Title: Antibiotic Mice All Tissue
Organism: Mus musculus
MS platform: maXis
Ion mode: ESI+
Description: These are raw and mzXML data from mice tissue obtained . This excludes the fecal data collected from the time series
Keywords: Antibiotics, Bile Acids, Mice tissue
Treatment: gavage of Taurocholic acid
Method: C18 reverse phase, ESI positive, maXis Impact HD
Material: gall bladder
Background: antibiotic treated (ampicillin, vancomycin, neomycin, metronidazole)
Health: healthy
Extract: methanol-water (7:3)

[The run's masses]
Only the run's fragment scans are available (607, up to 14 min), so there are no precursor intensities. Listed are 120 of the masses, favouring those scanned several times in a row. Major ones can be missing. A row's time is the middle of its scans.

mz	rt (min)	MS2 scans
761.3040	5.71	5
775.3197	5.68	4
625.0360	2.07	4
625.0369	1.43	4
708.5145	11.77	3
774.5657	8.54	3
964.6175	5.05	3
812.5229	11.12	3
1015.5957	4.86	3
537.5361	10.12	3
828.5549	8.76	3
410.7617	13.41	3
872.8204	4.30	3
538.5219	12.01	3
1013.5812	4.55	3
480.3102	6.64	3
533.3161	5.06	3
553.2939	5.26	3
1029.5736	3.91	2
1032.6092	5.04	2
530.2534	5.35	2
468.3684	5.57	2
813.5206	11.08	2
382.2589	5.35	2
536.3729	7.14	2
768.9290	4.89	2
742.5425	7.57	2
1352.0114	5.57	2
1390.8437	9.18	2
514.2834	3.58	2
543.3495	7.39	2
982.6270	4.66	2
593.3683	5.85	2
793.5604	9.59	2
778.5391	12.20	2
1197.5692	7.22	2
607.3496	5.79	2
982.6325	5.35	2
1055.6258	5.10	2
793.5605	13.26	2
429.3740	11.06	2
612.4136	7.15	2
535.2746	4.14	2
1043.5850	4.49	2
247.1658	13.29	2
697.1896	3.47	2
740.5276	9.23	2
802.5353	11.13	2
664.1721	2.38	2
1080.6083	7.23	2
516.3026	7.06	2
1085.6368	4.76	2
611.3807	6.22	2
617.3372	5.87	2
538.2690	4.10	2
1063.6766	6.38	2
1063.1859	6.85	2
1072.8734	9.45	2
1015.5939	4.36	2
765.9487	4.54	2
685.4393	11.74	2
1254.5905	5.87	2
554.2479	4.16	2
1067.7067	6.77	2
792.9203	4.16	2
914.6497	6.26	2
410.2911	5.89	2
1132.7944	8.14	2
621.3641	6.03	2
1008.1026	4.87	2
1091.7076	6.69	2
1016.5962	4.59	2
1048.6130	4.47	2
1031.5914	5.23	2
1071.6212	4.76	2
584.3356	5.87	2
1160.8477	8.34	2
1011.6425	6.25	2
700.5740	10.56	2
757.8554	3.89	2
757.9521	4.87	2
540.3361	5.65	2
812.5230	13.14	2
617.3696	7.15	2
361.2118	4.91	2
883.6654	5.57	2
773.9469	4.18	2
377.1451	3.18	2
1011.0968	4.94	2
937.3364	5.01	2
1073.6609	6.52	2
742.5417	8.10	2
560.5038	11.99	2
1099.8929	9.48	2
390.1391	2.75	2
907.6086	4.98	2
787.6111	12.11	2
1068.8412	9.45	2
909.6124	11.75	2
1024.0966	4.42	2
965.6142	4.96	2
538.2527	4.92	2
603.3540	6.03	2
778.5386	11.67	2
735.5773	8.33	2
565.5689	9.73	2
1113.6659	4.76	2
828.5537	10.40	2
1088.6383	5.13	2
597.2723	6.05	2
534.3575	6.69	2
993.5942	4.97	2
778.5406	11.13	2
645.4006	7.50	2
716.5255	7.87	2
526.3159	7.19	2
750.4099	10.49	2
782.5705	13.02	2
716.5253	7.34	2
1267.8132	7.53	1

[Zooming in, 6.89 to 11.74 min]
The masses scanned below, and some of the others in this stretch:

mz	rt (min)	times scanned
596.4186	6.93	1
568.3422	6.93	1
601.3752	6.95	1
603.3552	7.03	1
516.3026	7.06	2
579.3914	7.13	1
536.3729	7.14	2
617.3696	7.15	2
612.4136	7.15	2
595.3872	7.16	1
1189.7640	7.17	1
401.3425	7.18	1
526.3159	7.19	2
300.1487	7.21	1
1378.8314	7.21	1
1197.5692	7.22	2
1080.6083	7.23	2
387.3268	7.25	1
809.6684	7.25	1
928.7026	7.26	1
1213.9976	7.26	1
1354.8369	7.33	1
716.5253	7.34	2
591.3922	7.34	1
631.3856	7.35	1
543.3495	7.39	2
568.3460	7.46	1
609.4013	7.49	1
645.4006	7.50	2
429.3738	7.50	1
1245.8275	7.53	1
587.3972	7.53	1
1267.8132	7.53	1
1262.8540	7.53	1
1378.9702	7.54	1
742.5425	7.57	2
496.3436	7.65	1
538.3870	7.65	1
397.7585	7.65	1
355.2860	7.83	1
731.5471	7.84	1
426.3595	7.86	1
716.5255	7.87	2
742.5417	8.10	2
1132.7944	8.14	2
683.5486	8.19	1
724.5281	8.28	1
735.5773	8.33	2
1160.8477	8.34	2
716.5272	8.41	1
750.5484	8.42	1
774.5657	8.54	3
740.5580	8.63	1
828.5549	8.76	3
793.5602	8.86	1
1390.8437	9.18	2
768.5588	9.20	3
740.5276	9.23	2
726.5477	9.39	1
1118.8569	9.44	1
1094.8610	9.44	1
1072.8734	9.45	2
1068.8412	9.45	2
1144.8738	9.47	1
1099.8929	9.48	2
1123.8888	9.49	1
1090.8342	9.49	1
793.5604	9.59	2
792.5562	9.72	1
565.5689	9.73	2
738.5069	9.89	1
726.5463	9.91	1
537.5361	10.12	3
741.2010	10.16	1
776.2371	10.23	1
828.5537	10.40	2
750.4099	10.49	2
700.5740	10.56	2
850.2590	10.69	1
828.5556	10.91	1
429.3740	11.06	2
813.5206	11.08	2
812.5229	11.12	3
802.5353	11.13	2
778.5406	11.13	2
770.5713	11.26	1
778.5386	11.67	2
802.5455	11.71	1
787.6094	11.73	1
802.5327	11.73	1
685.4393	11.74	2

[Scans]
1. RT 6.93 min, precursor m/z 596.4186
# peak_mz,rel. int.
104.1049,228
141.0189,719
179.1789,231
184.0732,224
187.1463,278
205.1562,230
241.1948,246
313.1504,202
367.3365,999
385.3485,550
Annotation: Best ion formula, uncertain: C33H58NO8+. (p = 0.84).
Assigned peaks: m/z 385.3485 C27H45O+; m/z 367.3365 C27H43+; m/z 313.1504 C15H23NO6+•; m/z 241.1948 C18H25+; m/z 187.1463 C14H19+; m/z 179.1789 C13H23+; m/z 141.0189 C6H5O4+

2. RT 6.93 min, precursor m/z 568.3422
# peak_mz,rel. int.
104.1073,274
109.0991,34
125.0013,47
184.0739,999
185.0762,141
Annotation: [M+H]+ of LPC 22:6, C30H50NO7P (rule-based lipid annotation).
Assigned peaks: m/z 104.1073 C5H14NO+

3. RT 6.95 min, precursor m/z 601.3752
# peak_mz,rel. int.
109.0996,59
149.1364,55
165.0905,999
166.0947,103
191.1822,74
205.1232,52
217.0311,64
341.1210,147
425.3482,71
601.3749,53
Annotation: Likely formula C33H54O8 ([M+Na]+, ion C33H54NaO8+). This ion alone may not settle the call. (p = 0.73).
Assigned peaks: m/z 601.3749 precursor; m/z 217.0311 C6H10NaO7+; m/z 205.1232 C13H17O2+; m/z 165.0905 C10H13O2+

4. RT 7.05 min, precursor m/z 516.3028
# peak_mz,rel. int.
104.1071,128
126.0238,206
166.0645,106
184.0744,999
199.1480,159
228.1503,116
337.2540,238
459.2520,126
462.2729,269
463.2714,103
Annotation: By mass alone: 104.1071 C5H14NO+. No formula scored well. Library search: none.

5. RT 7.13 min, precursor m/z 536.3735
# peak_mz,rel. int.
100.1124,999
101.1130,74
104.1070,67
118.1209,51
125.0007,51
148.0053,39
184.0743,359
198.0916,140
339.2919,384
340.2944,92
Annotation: lysophosphatidylcholine; LPC 19:1; C27H54NO7P; [M+H]+.
Assigned peaks: m/z 339.2919 C24H37N+•; m/z 198.0916 C13H12NO+; m/z 125.0007 C2H6O4P+; m/z 104.1070 C5H14NO+; m/z 100.1124 C6H14N+

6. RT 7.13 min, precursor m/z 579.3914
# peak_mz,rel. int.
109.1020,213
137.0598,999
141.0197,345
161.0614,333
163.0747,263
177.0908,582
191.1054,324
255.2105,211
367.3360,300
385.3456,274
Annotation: Best ion formula, uncertain: C33H55O8+. (p = 0.80).
Assigned peaks: m/z 385.3456 C27H45O+; m/z 367.3360 C27H43+; m/z 255.2105 C19H27+; m/z 191.1054 C12H15O2+; m/z 177.0908 C11H13O2+; m/z 163.0747 C10H11O2+; m/z 137.0598 C8H9O2+; m/z 109.1020 C8H13+

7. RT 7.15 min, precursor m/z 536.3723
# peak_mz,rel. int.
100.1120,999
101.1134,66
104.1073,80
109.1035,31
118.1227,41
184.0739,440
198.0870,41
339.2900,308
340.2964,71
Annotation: [M+H]+ of LPC 19:1, C27H54NO7P (rule-based lipid annotation).
Assigned peaks: m/z 339.2900 C21H39O3+; m/z 198.0870 C6H17NO4P+; m/z 118.1227 C6H16NO+; m/z 104.1073 C5H14NO+; m/z 100.1120 C6H14N+

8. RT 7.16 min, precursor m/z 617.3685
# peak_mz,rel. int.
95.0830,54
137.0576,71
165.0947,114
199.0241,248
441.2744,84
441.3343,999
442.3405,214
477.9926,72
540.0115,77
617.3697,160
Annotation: Likely formula C33H54O9 ([M+Na]+, ion C33H54NaO9+). (p = 0.77).
Assigned peaks: m/z 617.3697 precursor; m/z 199.0241 C8H7O6+; m/z 137.0576 C6H10NaO2+

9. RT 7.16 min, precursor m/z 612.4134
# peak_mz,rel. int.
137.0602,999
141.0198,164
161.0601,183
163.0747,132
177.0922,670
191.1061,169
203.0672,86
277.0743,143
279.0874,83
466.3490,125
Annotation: Elutes with scan 8, and together they fit one molecule, C33H54O9, as [M+Na]+ there and [M+NH4]+ here. The ion is then C33H58NO9+.
Assigned peaks: m/z 279.0874 C14H15O6+; m/z 191.1061 C12H15O2+; m/z 163.0747 C10H11O2+; m/z 161.0601 C10H9O2+; m/z 137.0602 C8H9O2+

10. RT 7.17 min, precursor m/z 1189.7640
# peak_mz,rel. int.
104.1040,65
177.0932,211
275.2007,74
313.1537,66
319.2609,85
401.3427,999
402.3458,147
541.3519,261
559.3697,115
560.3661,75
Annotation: Likely formula C33H54O9 ([2M+H]+, ion C66H109O18+). (p = 0.85). Class: Prenol lipids. This ion alone may not settle the call.
Assigned peaks: m/z 401.3427 C27H45O2+; m/z 319.2609 C21H35O2+; m/z 275.2007 C18H27O2+

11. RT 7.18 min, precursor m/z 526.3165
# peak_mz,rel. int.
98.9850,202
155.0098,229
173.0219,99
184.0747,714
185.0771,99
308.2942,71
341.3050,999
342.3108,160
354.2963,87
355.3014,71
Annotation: Tentatively the lipid LPS 18:0 (C24H48NO9P, [M+H]+). (p = 0.56).
Assigned peaks: m/z 341.3050 C21H41O3+; m/z 308.2942 C20H38NO+; m/z 184.0747 C12H10NO+; m/z 155.0098 C3H8O5P+; m/z 98.9850 H4O4P+

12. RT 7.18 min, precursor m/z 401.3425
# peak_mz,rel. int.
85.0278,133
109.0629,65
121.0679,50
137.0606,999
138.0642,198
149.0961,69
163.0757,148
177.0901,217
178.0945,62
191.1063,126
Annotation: The ion is C27H45O2+. (p = 0.99). Class: Prenol lipids.
Assigned peaks: m/z 191.1063 C12H15O2+; m/z 177.0901 C11H13O2+; m/z 163.0757 C10H11O2+; m/z 149.0961 C10H13O+; m/z 137.0606 C8H9O2+; m/z 85.0278 C4H5O2+

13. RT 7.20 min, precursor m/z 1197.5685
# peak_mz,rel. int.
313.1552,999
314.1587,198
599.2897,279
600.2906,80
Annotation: Likely formula C34H38N4O6 ([2M+H]+, ion C68H77N8O12+). (p = 0.91) Class: Tetrapyrroles and derivatives. This ion alone may not settle the call.

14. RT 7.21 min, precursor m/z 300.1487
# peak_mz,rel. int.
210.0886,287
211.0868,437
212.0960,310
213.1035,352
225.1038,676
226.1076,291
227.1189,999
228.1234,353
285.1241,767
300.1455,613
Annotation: No formula scored well. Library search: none.

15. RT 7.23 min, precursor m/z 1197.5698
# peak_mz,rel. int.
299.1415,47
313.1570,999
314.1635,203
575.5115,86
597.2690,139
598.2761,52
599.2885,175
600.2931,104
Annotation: Likely formula C34H38N4O6 ([2M+H]+, ion C68H77N8O12+). (p = 0.90). Class: Tetrapyrroles and derivatives. This ion alone may not settle the call.
Assigned peaks: m/z 314.1635 C21H20N3+

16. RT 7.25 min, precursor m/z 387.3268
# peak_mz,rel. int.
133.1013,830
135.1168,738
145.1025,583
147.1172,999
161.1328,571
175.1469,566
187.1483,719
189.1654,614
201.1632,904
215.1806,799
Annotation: The ion is C26H43O2+. (p = 0.98). Class: Steroids and steroid derivatives.
Assigned peaks: m/z 201.1632 C15H21+; m/z 187.1483 C14H19+; m/z 175.1469 C13H19+; m/z 161.1328 C12H17+; m/z 147.1172 C11H15+; m/z 135.1168 C10H15+; m/z 133.1013 C10H13+

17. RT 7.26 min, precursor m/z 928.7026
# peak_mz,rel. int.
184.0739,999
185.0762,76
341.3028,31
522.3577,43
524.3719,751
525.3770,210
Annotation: Probably PS 46:2, C52H98NO10P, as [M+H]+. (p = 0.78).
Assigned peaks: m/z 524.3719 C26H55NO7P+; m/z 522.3577 C26H53NO7P+

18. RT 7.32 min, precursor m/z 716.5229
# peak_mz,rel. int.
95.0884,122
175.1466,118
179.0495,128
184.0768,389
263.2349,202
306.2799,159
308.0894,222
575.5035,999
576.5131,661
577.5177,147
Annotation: The ion is C39H75NO8P+. (p = 0.99). Class: Glycerophospholipids.
Assigned peaks: m/z 576.5131 C33H71NO4P+; m/z 575.5035 C37H67O4+; m/z 306.2799 C20H36NO+; m/z 263.2349 C18H31O+; m/z 179.0495 C13H7O+; m/z 175.1466 C13H19+

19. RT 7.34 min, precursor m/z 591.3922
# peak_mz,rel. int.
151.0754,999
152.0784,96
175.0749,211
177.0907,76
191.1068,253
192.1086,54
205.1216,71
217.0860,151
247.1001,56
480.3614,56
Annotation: The ion is C34H55O8+. (p = 0.95). Class: Prenol lipids.
Assigned peaks: m/z 217.0860 C13H13O3+; m/z 205.1216 C13H17O2+; m/z 191.1068 C12H15O2+; m/z 177.0907 C11H13O2+; m/z 175.0749 C11H11O2+; m/z 151.0754 C9H11O2+

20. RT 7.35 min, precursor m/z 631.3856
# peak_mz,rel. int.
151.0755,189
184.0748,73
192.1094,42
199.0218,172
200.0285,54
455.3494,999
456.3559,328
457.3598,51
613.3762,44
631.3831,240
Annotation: Likely formula C34H56O9 ([M+Na]+, ion C34H56NaO9+). (p = 0.82).
Assigned peaks: m/z 631.3831 precursor; m/z 455.3494 C28H48NaO3+; m/z 151.0755 C9H11O2+

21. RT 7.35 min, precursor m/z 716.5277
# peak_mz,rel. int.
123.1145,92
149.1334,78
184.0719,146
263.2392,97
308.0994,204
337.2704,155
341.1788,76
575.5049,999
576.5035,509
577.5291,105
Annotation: The ion is C39H75NO8P+. (p = 0.94). Class: Glycerophospholipids.
Assigned peaks: m/z 575.5049 C37H67O4+; m/z 337.2704 C21H37O3+; m/z 184.0719 C5H15NO4P+

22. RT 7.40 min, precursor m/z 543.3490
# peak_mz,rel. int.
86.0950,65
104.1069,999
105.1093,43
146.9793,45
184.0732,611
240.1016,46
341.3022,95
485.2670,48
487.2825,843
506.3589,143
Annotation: Mass differences fit C4H8 to 487.2825. By mass alone: 104.1069 C5H14NO+, 86.0950 C5H12N+. Formula candidates: C28H51N2O6S+ 0.16. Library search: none.

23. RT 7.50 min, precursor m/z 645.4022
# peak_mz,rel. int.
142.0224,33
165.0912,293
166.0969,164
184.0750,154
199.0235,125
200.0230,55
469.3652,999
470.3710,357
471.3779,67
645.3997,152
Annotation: Likely formula C35H58O9 ([M+Na]+, ion C35H58NaO9+). (p = 0.93).
Assigned peaks: m/z 645.3997 precursor; m/z 471.3779 C29H52NaO3+; m/z 199.0235 C8H7O6+; m/z 165.0912 C10H13O2+

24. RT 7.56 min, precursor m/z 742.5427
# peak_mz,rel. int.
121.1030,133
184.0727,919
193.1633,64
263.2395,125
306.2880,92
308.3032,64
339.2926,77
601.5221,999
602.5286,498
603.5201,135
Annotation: The ion is C41H77NO8P+. (p = 0.99). Class: Glycerophospholipids.
Assigned peaks: m/z 602.5286 C35H73NO4P+; m/z 601.5221 C39H69O4+; m/z 184.0727 C5H15NO4P+

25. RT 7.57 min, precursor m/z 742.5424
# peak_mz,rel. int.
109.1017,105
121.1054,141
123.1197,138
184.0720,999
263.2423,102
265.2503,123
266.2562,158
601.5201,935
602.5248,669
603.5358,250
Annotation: The ion is C41H77NO8P+. (p = 0.99). Class: Glycerophospholipids.
Assigned peaks: m/z 603.5358 C39H71O4+; m/z 602.5248 C35H73NO4P+; m/z 601.5201 C39H69O4+; m/z 265.2503 C18H33O+; m/z 184.0720 C5H15NO4P+; m/z 109.1017 C8H13+

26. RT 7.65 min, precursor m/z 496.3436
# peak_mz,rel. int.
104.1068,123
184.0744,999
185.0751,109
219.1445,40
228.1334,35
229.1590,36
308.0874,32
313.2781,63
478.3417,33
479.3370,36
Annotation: The ion is C24H51NO7P+. (p = 0.99). Class: Glycerophospholipids.
Assigned peaks: m/z 104.1068 C5H14NO+

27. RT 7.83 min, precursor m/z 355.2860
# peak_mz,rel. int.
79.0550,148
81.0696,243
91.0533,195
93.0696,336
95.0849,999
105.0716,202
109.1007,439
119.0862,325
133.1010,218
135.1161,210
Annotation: Likely formula C21H38O4 ([M+H]+, ion C21H39O4+). (p = 0.95). Class: Fatty Acyls.
Assigned peaks: m/z 135.1161 C10H15+; m/z 133.1010 C10H13+; m/z 119.0862 C9H11+; m/z 109.1007 C8H13+; m/z 95.0849 C7H11+; m/z 93.0696 C7H9+; m/z 91.0533 C7H7+; m/z 81.0696 C6H9+; m/z 79.0550 C6H7+

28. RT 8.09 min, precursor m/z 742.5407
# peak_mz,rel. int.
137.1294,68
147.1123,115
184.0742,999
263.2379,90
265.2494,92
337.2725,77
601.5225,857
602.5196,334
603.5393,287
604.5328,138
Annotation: The ion is C41H77NO8P+. (p = 0.99). Class: Glycerophospholipids.
Assigned peaks: m/z 337.2725 C21H37O3+; m/z 263.2379 C18H31O+

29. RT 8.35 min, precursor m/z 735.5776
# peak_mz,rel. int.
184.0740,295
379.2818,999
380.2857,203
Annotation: The ion is C42H80NaO8+. (p = 0.95) Class: Glycerolipids.

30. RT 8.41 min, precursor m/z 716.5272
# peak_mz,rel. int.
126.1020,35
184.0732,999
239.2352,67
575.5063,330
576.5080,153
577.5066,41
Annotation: The ion is C39H75NO8P+. (p = 1.00). Class: Glycerophospholipids.
Assigned peaks: m/z 575.5063 C37H67O4+; m/z 239.2352 C16H31O+; m/z 184.0732 C5H15NO4P+

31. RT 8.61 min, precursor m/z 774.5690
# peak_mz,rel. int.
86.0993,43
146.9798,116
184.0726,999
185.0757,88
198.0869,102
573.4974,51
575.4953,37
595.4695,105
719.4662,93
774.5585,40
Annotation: Likely formula C42H80NO9P ([M+H]+, ion C42H81NO9P+). (p = 0.92). Class: Glycerophospholipids.
Assigned peaks: m/z 774.5585 precursor; m/z 198.0869 C6H17NO4P+; m/z 184.0726 C5H15NO4P+; m/z 146.9798 C3HNO6+•

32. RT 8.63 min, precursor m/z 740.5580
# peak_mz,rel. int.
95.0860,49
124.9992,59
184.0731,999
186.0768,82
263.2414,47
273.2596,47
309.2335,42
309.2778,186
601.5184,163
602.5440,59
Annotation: Lipid: PC O-34:4 (C42H78NO7P, [M+H]+). Only the total of carbons and double bonds is known.
Assigned peaks: m/z 601.5184 C39H69O4+; m/z 309.2778 C20H37O2+; m/z 184.0731 C5H15NO4P+; m/z 124.9992 C2H6O4P+; m/z 95.0860 C7H11+

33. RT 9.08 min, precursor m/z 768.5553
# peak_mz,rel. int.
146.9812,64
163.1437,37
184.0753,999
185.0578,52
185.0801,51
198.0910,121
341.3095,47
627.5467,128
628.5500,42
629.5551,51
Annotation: Likely formula C43H78NO8P ([M+H]+, ion C43H79NO8P+). (p = 0.95). Class: Glycerophospholipids.
Assigned peaks: m/z 627.5467 C38H76O4P+; m/z 198.0910 C13H12NO+; m/z 184.0753 C12H10NO+

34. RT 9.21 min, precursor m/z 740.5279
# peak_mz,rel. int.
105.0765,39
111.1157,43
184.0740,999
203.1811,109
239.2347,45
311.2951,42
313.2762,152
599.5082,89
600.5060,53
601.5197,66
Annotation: The ion is C41H75NO8P+. (p = 1.00). Class: Glycerophospholipids.
Assigned peaks: m/z 601.5197 C39H69O4+; m/z 600.5060 C35H71NO4P+; m/z 313.2762 C22H35N+•; m/z 311.2951 C20H39O2+; m/z 239.2347 C16H31O+; m/z 111.1157 C8H15+

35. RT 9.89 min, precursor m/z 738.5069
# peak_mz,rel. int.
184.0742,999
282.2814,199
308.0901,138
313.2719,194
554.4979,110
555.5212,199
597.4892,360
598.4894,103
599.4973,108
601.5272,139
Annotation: Best ion formula, uncertain: C41H73NO8P+. (p = 0.76). Class: Glycerophospholipids.
Assigned peaks: m/z 597.4892 C39H65O4+; m/z 313.2719 C19H37O3+

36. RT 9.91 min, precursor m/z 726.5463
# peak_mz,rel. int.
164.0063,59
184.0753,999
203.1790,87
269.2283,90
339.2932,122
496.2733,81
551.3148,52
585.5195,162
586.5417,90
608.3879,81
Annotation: Best ion formula, uncertain: C41H77NO7P+. (p = 0.73).
Assigned peaks: m/z 585.5195 C39H69O3+; m/z 339.2932 C24H37N+•; m/z 203.1790 C15H23+; m/z 184.0753 C12H10NO+

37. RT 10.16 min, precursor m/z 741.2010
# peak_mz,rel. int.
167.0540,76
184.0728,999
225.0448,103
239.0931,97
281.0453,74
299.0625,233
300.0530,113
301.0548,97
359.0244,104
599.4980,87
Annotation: Likely siloxane background ion. (p = 0.95)

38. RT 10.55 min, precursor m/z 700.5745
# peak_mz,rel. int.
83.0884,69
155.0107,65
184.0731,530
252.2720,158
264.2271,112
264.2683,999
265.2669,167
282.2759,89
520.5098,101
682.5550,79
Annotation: HexCer 18:1;O2/16:0, C40H77NO8, [M+H]+; hexosylceramide by its class-specific fragments. Double-bond positions are not determined.
Assigned peaks: m/z 682.5550 C40H76NO7+; m/z 520.5098 C34H66NO2+; m/z 264.2683 C18H34N+

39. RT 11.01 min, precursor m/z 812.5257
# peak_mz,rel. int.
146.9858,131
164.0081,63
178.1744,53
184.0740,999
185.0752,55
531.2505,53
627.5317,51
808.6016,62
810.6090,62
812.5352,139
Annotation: Best ion formula, uncertain: C45H76NNaO8P+. This ion alone may not settle the call. (p = 0.75).
Assigned peaks: m/z 164.0081 C2H8NNaO4P+

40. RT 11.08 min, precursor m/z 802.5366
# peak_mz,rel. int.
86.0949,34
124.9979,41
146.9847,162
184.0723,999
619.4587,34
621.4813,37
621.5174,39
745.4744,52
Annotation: Best ion formula, uncertain: C44H78NNaO8P+. This ion alone may not settle the call. (p = 0.52).
Assigned peaks: m/z 745.4744 C41H71NaO8P+; m/z 146.9847 C4H4O4P+

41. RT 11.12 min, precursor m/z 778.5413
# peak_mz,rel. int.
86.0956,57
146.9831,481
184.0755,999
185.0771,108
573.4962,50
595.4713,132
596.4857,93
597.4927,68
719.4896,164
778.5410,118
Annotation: Likely formula C44H76NO8P ([M+H]+, ion C44H77NO8P+). (p = 0.79). Class: Glycerophospholipids.
Assigned peaks: m/z 778.5410 precursor; m/z 719.4896 C41H70NO7P+•; m/z 573.4962 C34H70O4P+; m/z 184.0755 C12H10NO+; m/z 146.9831 C4H4O4P+; m/z 86.0956 C5H12N+

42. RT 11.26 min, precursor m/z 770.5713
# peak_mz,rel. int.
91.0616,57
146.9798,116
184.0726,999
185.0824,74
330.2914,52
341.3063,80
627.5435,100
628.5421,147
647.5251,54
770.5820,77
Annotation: Likely formula C43H80NO8P ([M+H]+, ion C43H81NO8P+). (p = 0.80).
Assigned peaks: m/z 628.5421 C37H75NO4P+; m/z 627.5435 C38H76O4P+; m/z 184.0726 C5H15NO4P+

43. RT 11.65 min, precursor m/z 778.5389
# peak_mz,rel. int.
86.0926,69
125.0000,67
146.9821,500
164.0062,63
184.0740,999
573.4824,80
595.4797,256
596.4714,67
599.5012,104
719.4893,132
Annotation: Lipid PC 36:6 (C44H76NO8P, [M+H]+); chains and positions are not fixed. (p = 0.92).
Assigned peaks: m/z 719.4893 C41H70NO7P+•; m/z 599.5012 C39H67O4+; m/z 125.0000 C2H6O4P+

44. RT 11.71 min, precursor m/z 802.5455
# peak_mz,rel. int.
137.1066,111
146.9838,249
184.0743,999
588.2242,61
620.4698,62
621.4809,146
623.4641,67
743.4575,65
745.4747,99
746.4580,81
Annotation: Likely formula C46H76NO8P ([M+H]+, ion C46H77NO8P+). (p = 0.77).
Assigned peaks: m/z 745.4747 C43H70O8P+; m/z 743.4575 C43H68O8P+; m/z 146.9838 C4H4O4P+

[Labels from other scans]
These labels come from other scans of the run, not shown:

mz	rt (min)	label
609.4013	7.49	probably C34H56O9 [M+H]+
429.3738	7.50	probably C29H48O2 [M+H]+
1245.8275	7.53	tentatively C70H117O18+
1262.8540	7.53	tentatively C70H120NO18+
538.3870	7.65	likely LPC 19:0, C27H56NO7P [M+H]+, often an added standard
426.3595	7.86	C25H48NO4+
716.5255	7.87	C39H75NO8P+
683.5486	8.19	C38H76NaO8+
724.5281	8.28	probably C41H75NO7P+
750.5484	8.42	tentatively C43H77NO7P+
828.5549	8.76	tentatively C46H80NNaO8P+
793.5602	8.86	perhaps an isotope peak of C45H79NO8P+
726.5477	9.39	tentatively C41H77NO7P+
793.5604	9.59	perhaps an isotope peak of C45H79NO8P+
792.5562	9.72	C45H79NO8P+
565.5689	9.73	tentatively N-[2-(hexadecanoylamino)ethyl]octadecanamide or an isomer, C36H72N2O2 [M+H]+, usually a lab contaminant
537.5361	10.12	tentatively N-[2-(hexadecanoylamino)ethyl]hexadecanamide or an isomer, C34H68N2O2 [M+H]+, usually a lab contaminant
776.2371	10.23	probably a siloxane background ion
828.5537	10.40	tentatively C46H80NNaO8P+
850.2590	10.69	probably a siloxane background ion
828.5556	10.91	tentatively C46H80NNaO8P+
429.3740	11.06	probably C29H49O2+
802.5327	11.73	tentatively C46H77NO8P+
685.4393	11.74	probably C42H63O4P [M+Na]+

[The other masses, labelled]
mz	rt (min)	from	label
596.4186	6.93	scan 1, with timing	probably [M+NH4]+ of the molecule that gives 601.3752 (C33H54O8)
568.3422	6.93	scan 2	LPC 22:6, C30H50NO7P [M+H]+
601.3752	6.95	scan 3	probably C33H54O8 [M+Na]+
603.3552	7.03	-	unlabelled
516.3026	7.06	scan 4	unlabelled
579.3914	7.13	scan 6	tentatively C33H55O8+
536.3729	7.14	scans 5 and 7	LPC 19:1, C27H54NO7P [M+H]+
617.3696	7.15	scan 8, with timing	probably [M+Na]+ of the molecule that gives 612.4136 (C33H54O9)
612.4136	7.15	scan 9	probably C33H54O9 [M+NH4]+
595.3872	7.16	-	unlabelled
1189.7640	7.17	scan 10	probably C33H54O9 [2M+H]+
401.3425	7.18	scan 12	C27H45O2+
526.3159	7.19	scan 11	tentatively LPS 18:0, C24H48NO9P [M+H]+
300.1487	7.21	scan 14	unlabelled
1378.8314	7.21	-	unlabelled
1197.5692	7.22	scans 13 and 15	probably C34H38N4O6 [2M+H]+
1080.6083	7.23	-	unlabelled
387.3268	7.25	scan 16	C26H43O2+
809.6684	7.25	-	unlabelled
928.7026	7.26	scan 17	likely PS 46:2, C52H98NO10P [M+H]+
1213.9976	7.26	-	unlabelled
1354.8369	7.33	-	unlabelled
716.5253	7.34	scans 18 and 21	C39H75NO8P+
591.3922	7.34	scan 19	C34H55O8+
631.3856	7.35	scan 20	probably C34H56O9 [M+Na]+
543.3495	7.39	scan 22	unlabelled
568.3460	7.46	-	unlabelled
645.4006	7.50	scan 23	probably C35H58O9 [M+Na]+
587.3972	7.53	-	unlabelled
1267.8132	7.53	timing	probably [2M+Na]+ of the molecule that gives 645.4006 (C35H58O9)
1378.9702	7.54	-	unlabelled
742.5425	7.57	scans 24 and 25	C41H77NO8P+
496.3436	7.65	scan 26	C24H51NO7P+
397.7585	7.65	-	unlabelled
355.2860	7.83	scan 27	probably C21H38O4 [M+H]+
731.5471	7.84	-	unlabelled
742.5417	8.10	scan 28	C41H77NO8P+
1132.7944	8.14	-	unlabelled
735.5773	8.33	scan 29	C42H80NaO8+
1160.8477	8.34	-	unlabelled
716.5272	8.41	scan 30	C39H75NO8P+
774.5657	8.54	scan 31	probably C42H80NO9P [M+H]+
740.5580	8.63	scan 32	PC O-34:4, C42H78NO7P [M+H]+
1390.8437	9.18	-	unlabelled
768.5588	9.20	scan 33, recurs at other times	probably C43H78NO8P [M+H]+ (perhaps background, or a peak's tail)
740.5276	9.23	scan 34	C41H75NO8P+
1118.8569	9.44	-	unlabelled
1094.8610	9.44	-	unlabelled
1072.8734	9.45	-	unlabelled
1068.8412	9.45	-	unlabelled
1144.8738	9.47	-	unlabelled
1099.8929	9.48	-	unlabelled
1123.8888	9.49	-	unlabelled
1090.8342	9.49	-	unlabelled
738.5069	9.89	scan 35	tentatively C41H73NO8P+
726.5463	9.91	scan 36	tentatively C41H77NO7P+
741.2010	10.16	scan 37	probably a siloxane background ion
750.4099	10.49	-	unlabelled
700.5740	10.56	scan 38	HexCer 18:1;O2/16:0, C40H77NO8 [M+H]+
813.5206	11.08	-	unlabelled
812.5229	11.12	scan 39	tentatively C45H76NNaO8P+
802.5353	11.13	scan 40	tentatively C44H78NNaO8P+
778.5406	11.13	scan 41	probably C44H76NO8P [M+H]+
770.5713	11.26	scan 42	probably C43H80NO8P [M+H]+
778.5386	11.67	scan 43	PC 36:6, C44H76NO8P [M+H]+
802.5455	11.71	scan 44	probably C46H76NO8P [M+H]+
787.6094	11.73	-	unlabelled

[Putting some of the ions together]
- At 6.95 min, 2 masses probably come from one molecule, C33H54O8: 601.3752 [M+Na]+ and 596.4186 [M+NH4]+.
- At 7.15 min, 2 masses probably come from one molecule, C33H54O9: 612.4136 [M+NH4]+ and 617.3696 [M+Na]+.
- At 7.50 min, 2 masses probably come from one molecule, C35H58O9: 645.4006 [M+Na]+ and 1267.8132 [2M+Na]+.